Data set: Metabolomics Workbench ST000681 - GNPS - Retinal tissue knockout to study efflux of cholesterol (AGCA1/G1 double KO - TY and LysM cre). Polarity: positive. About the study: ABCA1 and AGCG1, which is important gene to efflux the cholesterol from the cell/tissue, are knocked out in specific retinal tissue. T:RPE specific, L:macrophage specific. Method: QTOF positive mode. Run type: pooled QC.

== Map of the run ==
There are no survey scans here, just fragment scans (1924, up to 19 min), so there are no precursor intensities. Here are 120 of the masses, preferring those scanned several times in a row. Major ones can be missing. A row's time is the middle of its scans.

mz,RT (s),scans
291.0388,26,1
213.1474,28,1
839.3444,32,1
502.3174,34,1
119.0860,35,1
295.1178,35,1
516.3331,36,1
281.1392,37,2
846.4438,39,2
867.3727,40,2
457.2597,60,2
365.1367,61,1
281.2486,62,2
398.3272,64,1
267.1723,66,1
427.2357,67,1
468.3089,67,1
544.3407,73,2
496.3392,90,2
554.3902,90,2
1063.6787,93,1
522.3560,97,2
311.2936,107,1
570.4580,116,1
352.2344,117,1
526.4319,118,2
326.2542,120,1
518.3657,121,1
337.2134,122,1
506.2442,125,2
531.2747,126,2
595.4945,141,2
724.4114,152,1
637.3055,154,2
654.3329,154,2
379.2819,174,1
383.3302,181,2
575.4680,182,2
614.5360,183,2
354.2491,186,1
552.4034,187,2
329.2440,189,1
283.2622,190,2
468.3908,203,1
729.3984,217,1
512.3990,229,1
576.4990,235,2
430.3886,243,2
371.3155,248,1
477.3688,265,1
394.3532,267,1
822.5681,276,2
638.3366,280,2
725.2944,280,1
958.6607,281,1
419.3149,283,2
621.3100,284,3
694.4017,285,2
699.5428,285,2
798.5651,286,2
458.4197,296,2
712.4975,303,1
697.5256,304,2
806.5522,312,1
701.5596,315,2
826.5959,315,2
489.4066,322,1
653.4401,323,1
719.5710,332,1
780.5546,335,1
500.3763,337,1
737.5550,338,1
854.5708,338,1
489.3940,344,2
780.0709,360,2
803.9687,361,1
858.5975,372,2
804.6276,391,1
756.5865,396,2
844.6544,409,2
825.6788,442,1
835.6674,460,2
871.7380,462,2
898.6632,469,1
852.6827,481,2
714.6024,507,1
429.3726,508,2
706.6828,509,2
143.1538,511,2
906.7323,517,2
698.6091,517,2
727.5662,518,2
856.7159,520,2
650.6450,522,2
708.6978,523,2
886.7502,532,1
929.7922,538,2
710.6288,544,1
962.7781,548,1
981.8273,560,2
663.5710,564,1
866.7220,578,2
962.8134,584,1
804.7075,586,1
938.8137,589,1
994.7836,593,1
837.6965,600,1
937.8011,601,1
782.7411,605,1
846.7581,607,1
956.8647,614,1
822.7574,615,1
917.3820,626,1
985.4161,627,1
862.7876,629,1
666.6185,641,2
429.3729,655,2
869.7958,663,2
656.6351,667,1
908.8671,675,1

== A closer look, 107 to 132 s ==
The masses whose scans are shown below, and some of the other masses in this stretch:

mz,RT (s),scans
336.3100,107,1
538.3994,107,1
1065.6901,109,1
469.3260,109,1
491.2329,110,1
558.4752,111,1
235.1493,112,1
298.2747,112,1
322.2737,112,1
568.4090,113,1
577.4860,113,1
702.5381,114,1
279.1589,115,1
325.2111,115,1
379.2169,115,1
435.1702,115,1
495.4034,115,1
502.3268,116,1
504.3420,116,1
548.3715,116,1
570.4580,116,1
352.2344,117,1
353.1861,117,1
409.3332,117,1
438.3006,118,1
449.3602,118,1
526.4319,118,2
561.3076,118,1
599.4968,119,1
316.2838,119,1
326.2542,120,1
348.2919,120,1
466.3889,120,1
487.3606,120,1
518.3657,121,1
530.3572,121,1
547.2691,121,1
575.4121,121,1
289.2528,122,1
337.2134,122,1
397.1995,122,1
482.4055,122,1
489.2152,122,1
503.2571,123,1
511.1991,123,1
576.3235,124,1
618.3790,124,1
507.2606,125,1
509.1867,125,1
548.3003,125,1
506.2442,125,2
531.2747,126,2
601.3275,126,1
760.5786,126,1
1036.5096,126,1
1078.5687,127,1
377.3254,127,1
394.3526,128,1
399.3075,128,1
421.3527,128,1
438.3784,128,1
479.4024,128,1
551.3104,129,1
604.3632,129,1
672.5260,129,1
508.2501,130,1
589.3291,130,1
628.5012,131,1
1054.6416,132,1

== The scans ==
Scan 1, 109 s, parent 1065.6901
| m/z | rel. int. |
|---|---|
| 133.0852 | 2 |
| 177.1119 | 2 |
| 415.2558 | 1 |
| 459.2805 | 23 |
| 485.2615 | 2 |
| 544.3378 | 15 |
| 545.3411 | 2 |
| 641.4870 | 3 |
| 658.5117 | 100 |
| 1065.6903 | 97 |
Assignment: Tentatively the lipid LPC 18:1 (C26H52NO7P, [2M+Na]+). Another ion of the same compound would help confirm this. Estimated probability 0.70.

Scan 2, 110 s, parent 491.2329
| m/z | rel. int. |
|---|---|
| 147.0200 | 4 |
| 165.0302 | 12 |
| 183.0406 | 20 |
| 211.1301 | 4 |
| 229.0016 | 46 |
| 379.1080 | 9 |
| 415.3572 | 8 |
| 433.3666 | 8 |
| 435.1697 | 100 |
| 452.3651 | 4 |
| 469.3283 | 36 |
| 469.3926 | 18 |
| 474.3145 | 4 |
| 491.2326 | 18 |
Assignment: Best ion formula, uncertain: C23H41O7P2+. Estimated probability 0.59.
Peak assignments: 147.0200 = C5H8O3P+; 165.0302 = C5H10O4P+; 229.0016 = C5H11O6P2+; 379.1080 = C15H25O7P2+; 435.1697 = C19H33O7P2+ loss of C4H8; 491.2326 = C23H41O7P2+ (precursor)

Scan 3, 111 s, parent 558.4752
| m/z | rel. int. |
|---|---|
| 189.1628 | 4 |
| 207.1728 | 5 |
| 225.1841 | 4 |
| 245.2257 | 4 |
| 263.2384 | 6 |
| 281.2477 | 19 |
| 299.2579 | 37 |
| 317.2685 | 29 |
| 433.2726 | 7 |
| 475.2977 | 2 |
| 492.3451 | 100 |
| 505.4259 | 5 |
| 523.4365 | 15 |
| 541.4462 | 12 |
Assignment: Neutral losses: NH3 to 541.4462, H2O + NH3 to 523.4365.

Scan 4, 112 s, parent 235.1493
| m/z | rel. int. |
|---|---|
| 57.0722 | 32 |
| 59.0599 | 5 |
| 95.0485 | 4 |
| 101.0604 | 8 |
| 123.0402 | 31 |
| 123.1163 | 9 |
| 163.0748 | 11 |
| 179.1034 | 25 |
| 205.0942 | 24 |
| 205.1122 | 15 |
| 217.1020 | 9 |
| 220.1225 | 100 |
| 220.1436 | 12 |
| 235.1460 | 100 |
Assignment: Best ion formula, uncertain: C18H19+. A better scan would help confirm this.

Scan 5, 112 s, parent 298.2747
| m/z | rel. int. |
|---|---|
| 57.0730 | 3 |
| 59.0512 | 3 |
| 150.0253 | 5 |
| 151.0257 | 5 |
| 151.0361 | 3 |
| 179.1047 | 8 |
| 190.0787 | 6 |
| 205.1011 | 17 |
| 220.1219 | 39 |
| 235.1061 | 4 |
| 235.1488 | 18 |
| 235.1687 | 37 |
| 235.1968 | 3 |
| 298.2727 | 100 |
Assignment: Best ion formula, uncertain: C18H36NO2+. The call may need more than this one scan. Much of the strong signal is not assigned to this ion.

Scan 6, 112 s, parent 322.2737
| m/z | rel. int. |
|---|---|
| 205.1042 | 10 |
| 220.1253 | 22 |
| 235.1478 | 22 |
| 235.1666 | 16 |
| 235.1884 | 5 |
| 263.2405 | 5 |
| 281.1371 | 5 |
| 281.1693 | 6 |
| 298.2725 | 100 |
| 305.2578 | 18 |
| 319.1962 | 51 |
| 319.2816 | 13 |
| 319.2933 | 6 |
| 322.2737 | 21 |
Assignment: Best ion formula, uncertain: C20H36NO2+. Much of the strong signal is not assigned to this ion.

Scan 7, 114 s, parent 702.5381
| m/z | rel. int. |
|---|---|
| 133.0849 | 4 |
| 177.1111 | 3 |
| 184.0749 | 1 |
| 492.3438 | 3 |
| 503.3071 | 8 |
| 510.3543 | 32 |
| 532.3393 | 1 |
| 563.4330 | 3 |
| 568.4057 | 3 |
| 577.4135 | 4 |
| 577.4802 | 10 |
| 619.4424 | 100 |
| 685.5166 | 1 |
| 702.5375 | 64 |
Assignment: Best ion formula, uncertain: C35H76NO12+. The call may need more than this one scan. Much of the strong signal is not assigned to this ion.

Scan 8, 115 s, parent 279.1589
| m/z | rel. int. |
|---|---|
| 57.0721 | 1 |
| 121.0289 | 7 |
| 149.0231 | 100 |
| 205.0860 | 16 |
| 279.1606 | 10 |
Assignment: [M+H]+ of C16H22O4; a weak lead is Dibutyl phthalate, CCCCOC(=O)c1ccccc1C(=O)OCCCC or something close to it. Estimated probability 0.52. Likely class: Benzene and substituted derivatives.
Peak assignments: 121.0289 = C7H5O2+; 149.0231 = C8H5O3+; 205.0860 = C12H13O3+ loss of C4H10O; 279.1606 = C16H23O4+ (precursor)
Possible structures for C16H22O4 [M+H]+ (probability): Dibutyl phthalate, CCCCOC(=O)c1ccccc1C(=O)OCCCC (0.41); Octyl hydrogen phthalate, CCCCCCCCOC(=O)c1ccccc1C(=O)O (0.11); Butyl isobutyl phthalate, CCCCOC(=O)c1ccccc1C(=O)OCC(C)C (0.09); other (0.39)

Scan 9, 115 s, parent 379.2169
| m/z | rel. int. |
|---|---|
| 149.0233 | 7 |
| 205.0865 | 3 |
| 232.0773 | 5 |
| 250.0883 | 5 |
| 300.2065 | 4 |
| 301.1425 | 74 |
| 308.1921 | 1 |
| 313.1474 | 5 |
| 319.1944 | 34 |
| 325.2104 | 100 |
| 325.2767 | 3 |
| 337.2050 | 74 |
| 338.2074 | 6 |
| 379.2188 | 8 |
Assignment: Neutral losses: C2H2O to 337.2050, C2H4O2 to 319.1944.

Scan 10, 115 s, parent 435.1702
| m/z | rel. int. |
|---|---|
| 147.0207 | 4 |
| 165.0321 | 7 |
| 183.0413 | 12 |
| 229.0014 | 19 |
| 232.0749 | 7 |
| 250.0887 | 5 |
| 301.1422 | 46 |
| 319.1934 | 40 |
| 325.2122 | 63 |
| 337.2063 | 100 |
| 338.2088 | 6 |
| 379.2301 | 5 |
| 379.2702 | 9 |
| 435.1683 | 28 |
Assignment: Best ion formula, uncertain: C19H33O7P2+. A better scan would help confirm this. Much of the strong signal is not assigned to this ion.

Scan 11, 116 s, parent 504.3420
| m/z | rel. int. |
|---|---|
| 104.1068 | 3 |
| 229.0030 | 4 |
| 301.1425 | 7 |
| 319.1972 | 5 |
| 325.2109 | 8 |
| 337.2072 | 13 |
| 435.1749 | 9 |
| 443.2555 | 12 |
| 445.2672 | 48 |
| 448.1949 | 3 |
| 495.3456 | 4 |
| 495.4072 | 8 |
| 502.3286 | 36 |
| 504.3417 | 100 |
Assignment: Formula candidates: C24H52NNaO6P+ 0.53. If right, neutral C24H52NO6P, [M+Na]+. Under C24H52NNaO6P+: assigned ions: 445.2672 C21H43NaO6P+, 325.2109 C15H34O5P+, 104.1068 C5H14NO+. Neutral losses: C3H9N to 445.2672.

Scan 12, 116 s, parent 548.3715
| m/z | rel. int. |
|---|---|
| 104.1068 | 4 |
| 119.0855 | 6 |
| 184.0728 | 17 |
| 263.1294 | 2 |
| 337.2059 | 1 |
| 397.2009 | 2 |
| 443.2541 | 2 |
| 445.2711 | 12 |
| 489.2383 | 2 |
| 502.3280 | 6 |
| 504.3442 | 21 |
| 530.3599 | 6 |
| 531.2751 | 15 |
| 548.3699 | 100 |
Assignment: Fragments are those of a lysophosphatidylcholine. Mass fits LPC 20:2, C28H54NO7P, as [M+H]+.
Peak assignments: 104.1068 = C5H14NO+; 119.0855 = C9H11+; 184.0728 = C5H15NO4P+; 445.2711 = C23H42O6P+; 502.3280 = C26H49NO6P+ loss of C2H6O; 504.3442 = C26H51NO6P+ loss of C2H4O; 530.3599 = C28H53NO6P+ loss of H2O; 548.3699 = C28H55NO7P+ (precursor)

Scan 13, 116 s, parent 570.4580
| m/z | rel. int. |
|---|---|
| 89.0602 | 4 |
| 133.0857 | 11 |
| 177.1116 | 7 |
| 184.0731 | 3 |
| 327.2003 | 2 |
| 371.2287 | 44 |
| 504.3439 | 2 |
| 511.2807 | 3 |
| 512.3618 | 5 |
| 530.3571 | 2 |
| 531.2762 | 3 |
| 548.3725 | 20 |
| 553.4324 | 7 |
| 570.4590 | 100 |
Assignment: Ion C29H64NO9+, likely [M+NH4]+ of C29H60O9; structure open. Estimated probability 0.92.
Peak assignments: 89.0602 = C4H9O2+; 133.0857 = C6H13O3+; 177.1116 = C8H17O4+; 327.2003 = C14H31O8+; 371.2287 = C16H35O9+; 553.4324 = C29H61O9+ loss of NH3; 570.4590 = C29H64NO9+ (precursor)
Possible structures for C29H60O9 [M+NH4]+ (probability): CCCCCCCCCCCC(C)OCCOCCOCCOCCOCCOCCOCCOCCO (0.23); CCCCCCCCCCCCCOCCOCCOCCOCCOCCOCCOCCOCCO (0.06); CCCCCCC(CCCCCC)OCCOCCOCCOCCOCCOCCOCCOCCO (in silico) (0.03); other (0.68)

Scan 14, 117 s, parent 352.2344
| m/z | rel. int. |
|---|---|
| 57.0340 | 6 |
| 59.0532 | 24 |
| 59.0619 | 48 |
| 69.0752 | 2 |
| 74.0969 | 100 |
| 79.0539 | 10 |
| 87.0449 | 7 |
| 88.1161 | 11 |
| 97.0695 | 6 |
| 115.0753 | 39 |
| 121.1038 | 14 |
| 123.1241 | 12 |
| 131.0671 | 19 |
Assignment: Small ions: 87.0449 C4H7O2+, 79.0539 C6H7+, 74.0969 C4H12N+, 57.0340 C3H5O+.

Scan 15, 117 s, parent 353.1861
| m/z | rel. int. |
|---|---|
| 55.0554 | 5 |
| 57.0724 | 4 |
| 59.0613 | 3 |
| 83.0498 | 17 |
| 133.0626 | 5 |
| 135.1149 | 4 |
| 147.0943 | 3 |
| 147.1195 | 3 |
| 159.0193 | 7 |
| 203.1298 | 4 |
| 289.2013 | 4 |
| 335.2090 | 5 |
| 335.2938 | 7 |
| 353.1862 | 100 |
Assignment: Best ion formula, uncertain: C21H25N2O3+.

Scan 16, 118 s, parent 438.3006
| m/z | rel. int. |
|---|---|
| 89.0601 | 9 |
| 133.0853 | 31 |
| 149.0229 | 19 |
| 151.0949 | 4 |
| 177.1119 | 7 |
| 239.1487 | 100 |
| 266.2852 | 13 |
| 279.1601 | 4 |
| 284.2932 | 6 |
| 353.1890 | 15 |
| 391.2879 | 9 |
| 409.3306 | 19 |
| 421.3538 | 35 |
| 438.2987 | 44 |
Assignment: Best ion formula, uncertain: C21H45NO6P+.

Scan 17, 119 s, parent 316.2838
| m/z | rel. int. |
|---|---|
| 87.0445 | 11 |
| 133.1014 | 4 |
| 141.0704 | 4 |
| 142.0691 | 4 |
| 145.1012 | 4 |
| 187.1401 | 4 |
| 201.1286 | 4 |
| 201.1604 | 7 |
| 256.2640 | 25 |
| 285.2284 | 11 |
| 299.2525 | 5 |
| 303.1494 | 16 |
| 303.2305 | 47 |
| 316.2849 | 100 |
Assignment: Best ion formula, uncertain: C18H38NO3+. A better scan would help confirm this.

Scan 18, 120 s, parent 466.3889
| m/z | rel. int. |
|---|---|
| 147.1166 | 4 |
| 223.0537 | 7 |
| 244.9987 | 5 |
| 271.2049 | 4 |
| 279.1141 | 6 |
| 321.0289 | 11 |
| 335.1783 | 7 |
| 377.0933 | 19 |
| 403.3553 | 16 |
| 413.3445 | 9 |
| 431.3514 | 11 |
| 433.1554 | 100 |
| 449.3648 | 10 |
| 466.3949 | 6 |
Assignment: Ion C28H52NO4+, likely [M+NH4]+ of C28H48O4; structure open. Much of the strong signal is not assigned to this ion.

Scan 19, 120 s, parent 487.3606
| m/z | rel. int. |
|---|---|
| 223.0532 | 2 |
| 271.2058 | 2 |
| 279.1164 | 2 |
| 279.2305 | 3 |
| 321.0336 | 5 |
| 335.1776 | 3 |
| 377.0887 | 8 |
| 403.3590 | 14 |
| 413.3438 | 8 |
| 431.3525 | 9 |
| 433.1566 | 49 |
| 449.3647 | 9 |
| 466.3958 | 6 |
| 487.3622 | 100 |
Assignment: Composition C25H52NaO7+; not identified further. Another ion of the same compound would help confirm this.

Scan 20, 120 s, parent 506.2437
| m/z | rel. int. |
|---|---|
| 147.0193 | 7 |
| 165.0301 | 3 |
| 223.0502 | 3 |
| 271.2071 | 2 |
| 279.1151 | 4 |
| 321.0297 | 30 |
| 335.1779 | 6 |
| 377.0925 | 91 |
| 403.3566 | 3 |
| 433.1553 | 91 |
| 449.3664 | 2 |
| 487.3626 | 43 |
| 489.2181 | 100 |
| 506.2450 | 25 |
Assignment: Ion C23H42NO7P2+, likely [M+NH4]+ of C23H38O7P2; structure open. Estimated probability 0.81.
Peak assignments: 147.0193 = C5H8O3P+; 321.0297 = C11H15O7P2+; 335.1779 = C19H28O3P+; 377.0925 = C15H23O7P2+; 433.1553 = C19H31O7P2+ loss of C4H11N; 489.2181 = C23H39O7P2+ loss of NH3; 506.2450 = C23H42NO7P2+ (precursor)
Possible structures for C23H38O7P2 [M+NH4]+ (probability): CC(C)(C)c1cc(C(C)(C)C)c(OP2OCC3(CO2)COP(=O)(O)OC3)c(C(C)(C)C)c1 (in silico) (0.18); other (0.82)

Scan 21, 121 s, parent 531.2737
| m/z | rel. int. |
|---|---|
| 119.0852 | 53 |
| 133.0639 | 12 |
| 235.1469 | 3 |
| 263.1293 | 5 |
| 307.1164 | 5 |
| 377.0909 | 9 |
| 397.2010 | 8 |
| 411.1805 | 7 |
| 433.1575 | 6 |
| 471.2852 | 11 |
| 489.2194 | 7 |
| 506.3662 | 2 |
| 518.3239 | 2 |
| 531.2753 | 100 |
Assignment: Best ion formula, uncertain: C33H39O6+. Another ion of the same compound would help confirm this. Estimated probability 0.82.
Peak assignments: 119.0852 = C9H11+; 133.0639 = C9H9O+; 235.1469 = C18H19+; 263.1293 = C15H19O4+; 307.1164 = C16H19O6+; 397.2010 = C24H29O5+; 411.1805 = C24H27O6+; 531.2753 = C33H39O6+ (precursor)

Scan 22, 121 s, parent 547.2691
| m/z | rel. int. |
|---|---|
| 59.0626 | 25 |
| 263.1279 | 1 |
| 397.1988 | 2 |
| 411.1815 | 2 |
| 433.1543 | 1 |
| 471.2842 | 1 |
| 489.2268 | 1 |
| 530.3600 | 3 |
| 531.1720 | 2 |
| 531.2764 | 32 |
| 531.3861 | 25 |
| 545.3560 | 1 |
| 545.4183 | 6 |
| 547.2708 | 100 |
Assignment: Best ion formula, uncertain: C25H45N2O7P2+. Another ion of the same compound would help confirm this.

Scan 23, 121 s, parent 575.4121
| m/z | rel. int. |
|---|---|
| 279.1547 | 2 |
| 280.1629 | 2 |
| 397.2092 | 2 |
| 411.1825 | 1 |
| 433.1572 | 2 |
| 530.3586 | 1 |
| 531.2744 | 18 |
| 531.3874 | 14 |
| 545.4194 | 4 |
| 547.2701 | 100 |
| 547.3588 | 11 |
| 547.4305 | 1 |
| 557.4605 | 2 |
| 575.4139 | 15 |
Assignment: Best ion formula, uncertain: C29H60NaO9+. Another ion of the same compound would help confirm this. Much of the strong signal is not assigned to this ion.

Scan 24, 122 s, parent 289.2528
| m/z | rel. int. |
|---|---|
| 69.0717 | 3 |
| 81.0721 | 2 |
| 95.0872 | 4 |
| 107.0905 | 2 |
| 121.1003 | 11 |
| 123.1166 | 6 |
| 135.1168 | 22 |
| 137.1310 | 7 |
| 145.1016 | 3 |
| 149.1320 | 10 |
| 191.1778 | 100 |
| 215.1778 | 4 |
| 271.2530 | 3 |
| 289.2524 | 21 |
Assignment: Composition C20H33O+; not identified further. Estimated probability 1.00.
Peak assignments: 121.1003 = C9H13+; 123.1166 = C9H15+; 135.1168 = C10H15+; 149.1320 = C11H17+; 191.1778 = C14H23+ loss of C6H10O; 215.1778 = C16H23+ loss of C4H10O; 289.2524 = C20H33O+ (precursor)

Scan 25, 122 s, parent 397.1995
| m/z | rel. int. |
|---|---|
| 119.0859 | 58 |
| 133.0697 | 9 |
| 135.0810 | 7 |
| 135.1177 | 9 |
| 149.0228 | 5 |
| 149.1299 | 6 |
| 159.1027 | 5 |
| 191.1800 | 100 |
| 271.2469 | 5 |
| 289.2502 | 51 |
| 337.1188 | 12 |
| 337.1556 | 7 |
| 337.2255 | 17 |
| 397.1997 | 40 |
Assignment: Small ions: 135.1177 C10H15+, 135.0810 C9H11O+, 119.0859 C9H11+.

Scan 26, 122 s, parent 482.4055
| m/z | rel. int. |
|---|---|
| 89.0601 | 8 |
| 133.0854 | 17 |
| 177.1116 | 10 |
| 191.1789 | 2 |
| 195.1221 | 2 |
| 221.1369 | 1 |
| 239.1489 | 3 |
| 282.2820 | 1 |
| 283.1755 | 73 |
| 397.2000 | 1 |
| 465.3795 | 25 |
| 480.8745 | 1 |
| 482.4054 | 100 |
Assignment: Ion C25H56NO7+, likely [M+NH4]+ of C25H52O7; structure open. Estimated probability 0.94.
Peak assignments: 283.1755 = C12H27O7+; 465.3795 = C25H53O7+ loss of NH3; 482.4054 = C25H56NO7+ (precursor)
Possible structures for C25H52O7 [M+NH4]+ (probability): CCCCCCCCCCCCCOCCOCCOCCOCCOCCOCCO (0.22); CCCCCCCCCCCC(C)OCCOCCOCCOCCOCCOCCO (in silico) (0.10); other (0.68)

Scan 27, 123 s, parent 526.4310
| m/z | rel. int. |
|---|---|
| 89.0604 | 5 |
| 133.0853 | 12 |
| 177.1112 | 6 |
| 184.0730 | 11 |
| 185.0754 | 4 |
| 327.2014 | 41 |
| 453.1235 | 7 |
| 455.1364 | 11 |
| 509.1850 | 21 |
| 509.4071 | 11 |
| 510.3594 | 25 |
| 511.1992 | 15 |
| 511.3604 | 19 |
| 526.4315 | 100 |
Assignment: Ion C27H60NO8+, likely [M+NH4]+ of C27H56O8; structure open.

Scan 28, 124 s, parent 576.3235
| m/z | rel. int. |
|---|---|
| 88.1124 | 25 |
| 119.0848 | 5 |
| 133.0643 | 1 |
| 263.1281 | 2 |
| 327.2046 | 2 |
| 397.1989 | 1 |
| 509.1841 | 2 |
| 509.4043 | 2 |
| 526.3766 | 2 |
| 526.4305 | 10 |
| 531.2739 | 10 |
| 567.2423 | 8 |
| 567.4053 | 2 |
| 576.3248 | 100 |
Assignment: Small ions: 119.0848 C9H11+, 88.1124 C5H14N+.

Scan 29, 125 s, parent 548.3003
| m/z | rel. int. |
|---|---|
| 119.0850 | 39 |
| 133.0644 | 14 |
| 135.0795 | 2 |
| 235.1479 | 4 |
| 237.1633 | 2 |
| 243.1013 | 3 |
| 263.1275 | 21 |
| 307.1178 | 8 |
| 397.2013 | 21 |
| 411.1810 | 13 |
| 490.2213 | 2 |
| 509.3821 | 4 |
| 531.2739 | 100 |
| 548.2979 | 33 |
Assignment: Ion C33H42NO6+, likely [M+NH4]+ of C33H38O6; structure open. Estimated probability 0.89.
Peak assignments: 119.0850 = C9H11+; 133.0644 = C9H9O+; 235.1479 = C18H19+; 263.1275 = C15H19O4+; 307.1178 = C16H19O6+; 397.2013 = C24H29O5+; 411.1810 = C24H27O6+; 531.2739 = C33H39O6+ loss of NH3; 548.2979 = C33H42NO6+ (precursor)

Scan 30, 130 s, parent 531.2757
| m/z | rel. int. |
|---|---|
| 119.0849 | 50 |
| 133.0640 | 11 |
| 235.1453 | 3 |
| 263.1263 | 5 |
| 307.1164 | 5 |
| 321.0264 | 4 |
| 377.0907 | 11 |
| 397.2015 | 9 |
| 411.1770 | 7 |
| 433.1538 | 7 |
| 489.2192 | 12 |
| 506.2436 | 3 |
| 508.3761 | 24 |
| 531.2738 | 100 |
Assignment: Comes out with scan 29, and the two masses fit one molecule, C33H38O6, as [M+NH4]+ there and [M+H]+ here. That would make the ion C33H39O6+.
Peak assignments: 119.0849 = C9H11+; 133.0640 = C9H9O+; 263.1263 = C15H19O4+; 307.1164 = C16H19O6+; 397.2015 = C24H29O5+; 411.1770 = C24H27O6+; 531.2738 = C33H39O6+ (precursor)

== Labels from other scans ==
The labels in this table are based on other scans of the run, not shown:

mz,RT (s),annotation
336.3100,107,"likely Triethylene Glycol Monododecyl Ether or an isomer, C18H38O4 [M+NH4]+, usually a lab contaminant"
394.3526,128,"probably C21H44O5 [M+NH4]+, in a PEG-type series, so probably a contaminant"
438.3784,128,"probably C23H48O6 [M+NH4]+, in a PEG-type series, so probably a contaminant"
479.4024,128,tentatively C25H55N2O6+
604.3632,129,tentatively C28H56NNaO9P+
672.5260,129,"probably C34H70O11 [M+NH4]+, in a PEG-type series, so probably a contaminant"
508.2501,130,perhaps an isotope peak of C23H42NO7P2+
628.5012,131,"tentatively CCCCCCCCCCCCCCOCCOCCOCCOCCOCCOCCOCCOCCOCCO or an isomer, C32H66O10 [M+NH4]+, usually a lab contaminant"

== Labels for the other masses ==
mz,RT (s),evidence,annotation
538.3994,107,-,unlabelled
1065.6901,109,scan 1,"tentatively LPC 18:1, C26H52NO7P [2M+Na]+"
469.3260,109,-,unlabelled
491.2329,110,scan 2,tentatively C23H41O7P2+
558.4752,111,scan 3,unlabelled
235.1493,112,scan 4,tentatively C18H19+
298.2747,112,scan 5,tentatively C18H36NO2+ (the spectrum may be mixed)
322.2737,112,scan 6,tentatively C20H36NO2+ (the spectrum may be mixed)
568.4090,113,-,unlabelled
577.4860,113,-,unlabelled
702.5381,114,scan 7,tentatively C35H76NO12+ (the spectrum may be mixed)
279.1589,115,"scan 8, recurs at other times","tentatively Dibutyl phthalate or an isomer, C16H22O4 [M+H]+, usually a lab contaminant (perhaps background, or a peak's tail)"
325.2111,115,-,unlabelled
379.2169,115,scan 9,unlabelled
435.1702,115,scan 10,tentatively C19H33O7P2+ (the spectrum may be mixed)
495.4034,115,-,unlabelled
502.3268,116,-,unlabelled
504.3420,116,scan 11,unlabelled
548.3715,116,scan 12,"LPC 20:2, C28H54NO7P [M+H]+"
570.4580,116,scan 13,"probably C29H60O9 [M+NH4]+, in a PEG-type series, so probably a contaminant"
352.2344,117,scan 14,unlabelled
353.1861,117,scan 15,tentatively C21H25N2O3+
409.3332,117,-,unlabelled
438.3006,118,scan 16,tentatively C21H45NO6P+
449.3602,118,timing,probably [M+H]+ of the molecule that gives 466.3889 (C28H48O4)
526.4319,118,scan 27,"probably C27H56O8 [M+NH4]+, in a PEG-type series, so probably a contaminant"
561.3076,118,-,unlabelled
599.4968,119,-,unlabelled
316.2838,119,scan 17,tentatively C18H38NO3+
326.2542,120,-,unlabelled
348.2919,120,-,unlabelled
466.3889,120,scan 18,probably C28H48O4 [M+NH4]+ (the spectrum may be mixed)
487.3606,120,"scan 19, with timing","probably [M+Na]+ of the molecule that gives 482.4055 (C25H52O7), in a PEG-type series, so probably a contaminant"
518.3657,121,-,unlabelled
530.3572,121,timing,probably [M+H-H2O]+ of the molecule that gives 548.3715 (LPC 20:2)
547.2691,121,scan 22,tentatively C25H45N2O7P2+
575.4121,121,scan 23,tentatively C29H60NaO9+ (the spectrum may be mixed)
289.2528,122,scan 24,C20H33O+
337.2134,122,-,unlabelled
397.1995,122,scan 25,unlabelled
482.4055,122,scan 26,"probably C25H52O7 [M+NH4]+, in a PEG-type series, so probably a contaminant"
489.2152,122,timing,probably [M+H]+ of the molecule that gives 506.2442 (C23H38O7P2)
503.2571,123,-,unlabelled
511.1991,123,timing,probably [M+Na]+ of the molecule that gives 506.2442 (C23H38O7P2)
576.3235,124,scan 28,unlabelled
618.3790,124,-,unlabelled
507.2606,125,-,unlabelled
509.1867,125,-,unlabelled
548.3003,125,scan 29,probably C33H38O6 [M+NH4]+
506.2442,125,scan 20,probably C23H38O7P2 [M+NH4]+
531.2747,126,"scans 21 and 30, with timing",probably [M+H]+ of the molecule that gives 548.3003 (C33H38O6)
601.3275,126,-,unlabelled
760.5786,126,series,"likely a PEG-type polymer or detergent, in a series 44.026 Da apart in neutral mass"
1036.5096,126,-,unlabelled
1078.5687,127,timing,probably [2M+NH4]+ of the molecule that gives 548.3003 (C33H38O6)
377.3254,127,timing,"probably [M+H]+ of the molecule that gives 394.3526 (C21H44O5), in a PEG-type series, so probably a contaminant"
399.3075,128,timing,"probably [M+Na]+ of the molecule that gives 394.3526 (C21H44O5), in a PEG-type series, so probably a contaminant"
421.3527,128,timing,"probably [M+H]+ of the molecule that gives 438.3784 (C23H48O6), in a PEG-type series, so probably a contaminant"
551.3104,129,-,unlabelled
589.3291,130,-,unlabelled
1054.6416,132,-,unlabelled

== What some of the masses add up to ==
- At 116 s, 2 masses probably come from one molecule, LPC 20:2 (C28H54NO7P): 548.3715 [M+H]+ and 530.3572 [M+H-H2O]+.
- At 120 s, 2 masses probably come from one molecule, C28H48O4: 466.3889 [M+NH4]+ and 449.3602 [M+H]+.
- At 122 s, 2 masses probably come from one molecule, C25H52O7, in a PEG-type series, so probably a contaminant: 482.4055 [M+NH4]+ and 487.3606 [M+Na]+.
- At 125 s, 3 masses probably come from one molecule, C33H38O6: 548.3003 [M+NH4]+, 531.2747 [M+H]+ and 1078.5687 [2M+NH4]+.
- At 125 s, 3 masses probably come from one molecule, C23H38O7P2: 506.2442 [M+NH4]+, 489.2152 [M+H]+ and 511.1991 [M+Na]+.
- At 128 s, 3 masses probably come from one molecule, C21H44O5, in a PEG-type series, so probably a contaminant: 394.3526 [M+NH4]+, 377.3254 [M+H]+ and 399.3075 [M+Na]+.
- At 128 s, 2 masses probably come from one molecule, C23H48O6, in a PEG-type series, so probably a contaminant: 438.3784 [M+NH4]+ and 421.3527 [M+H]+.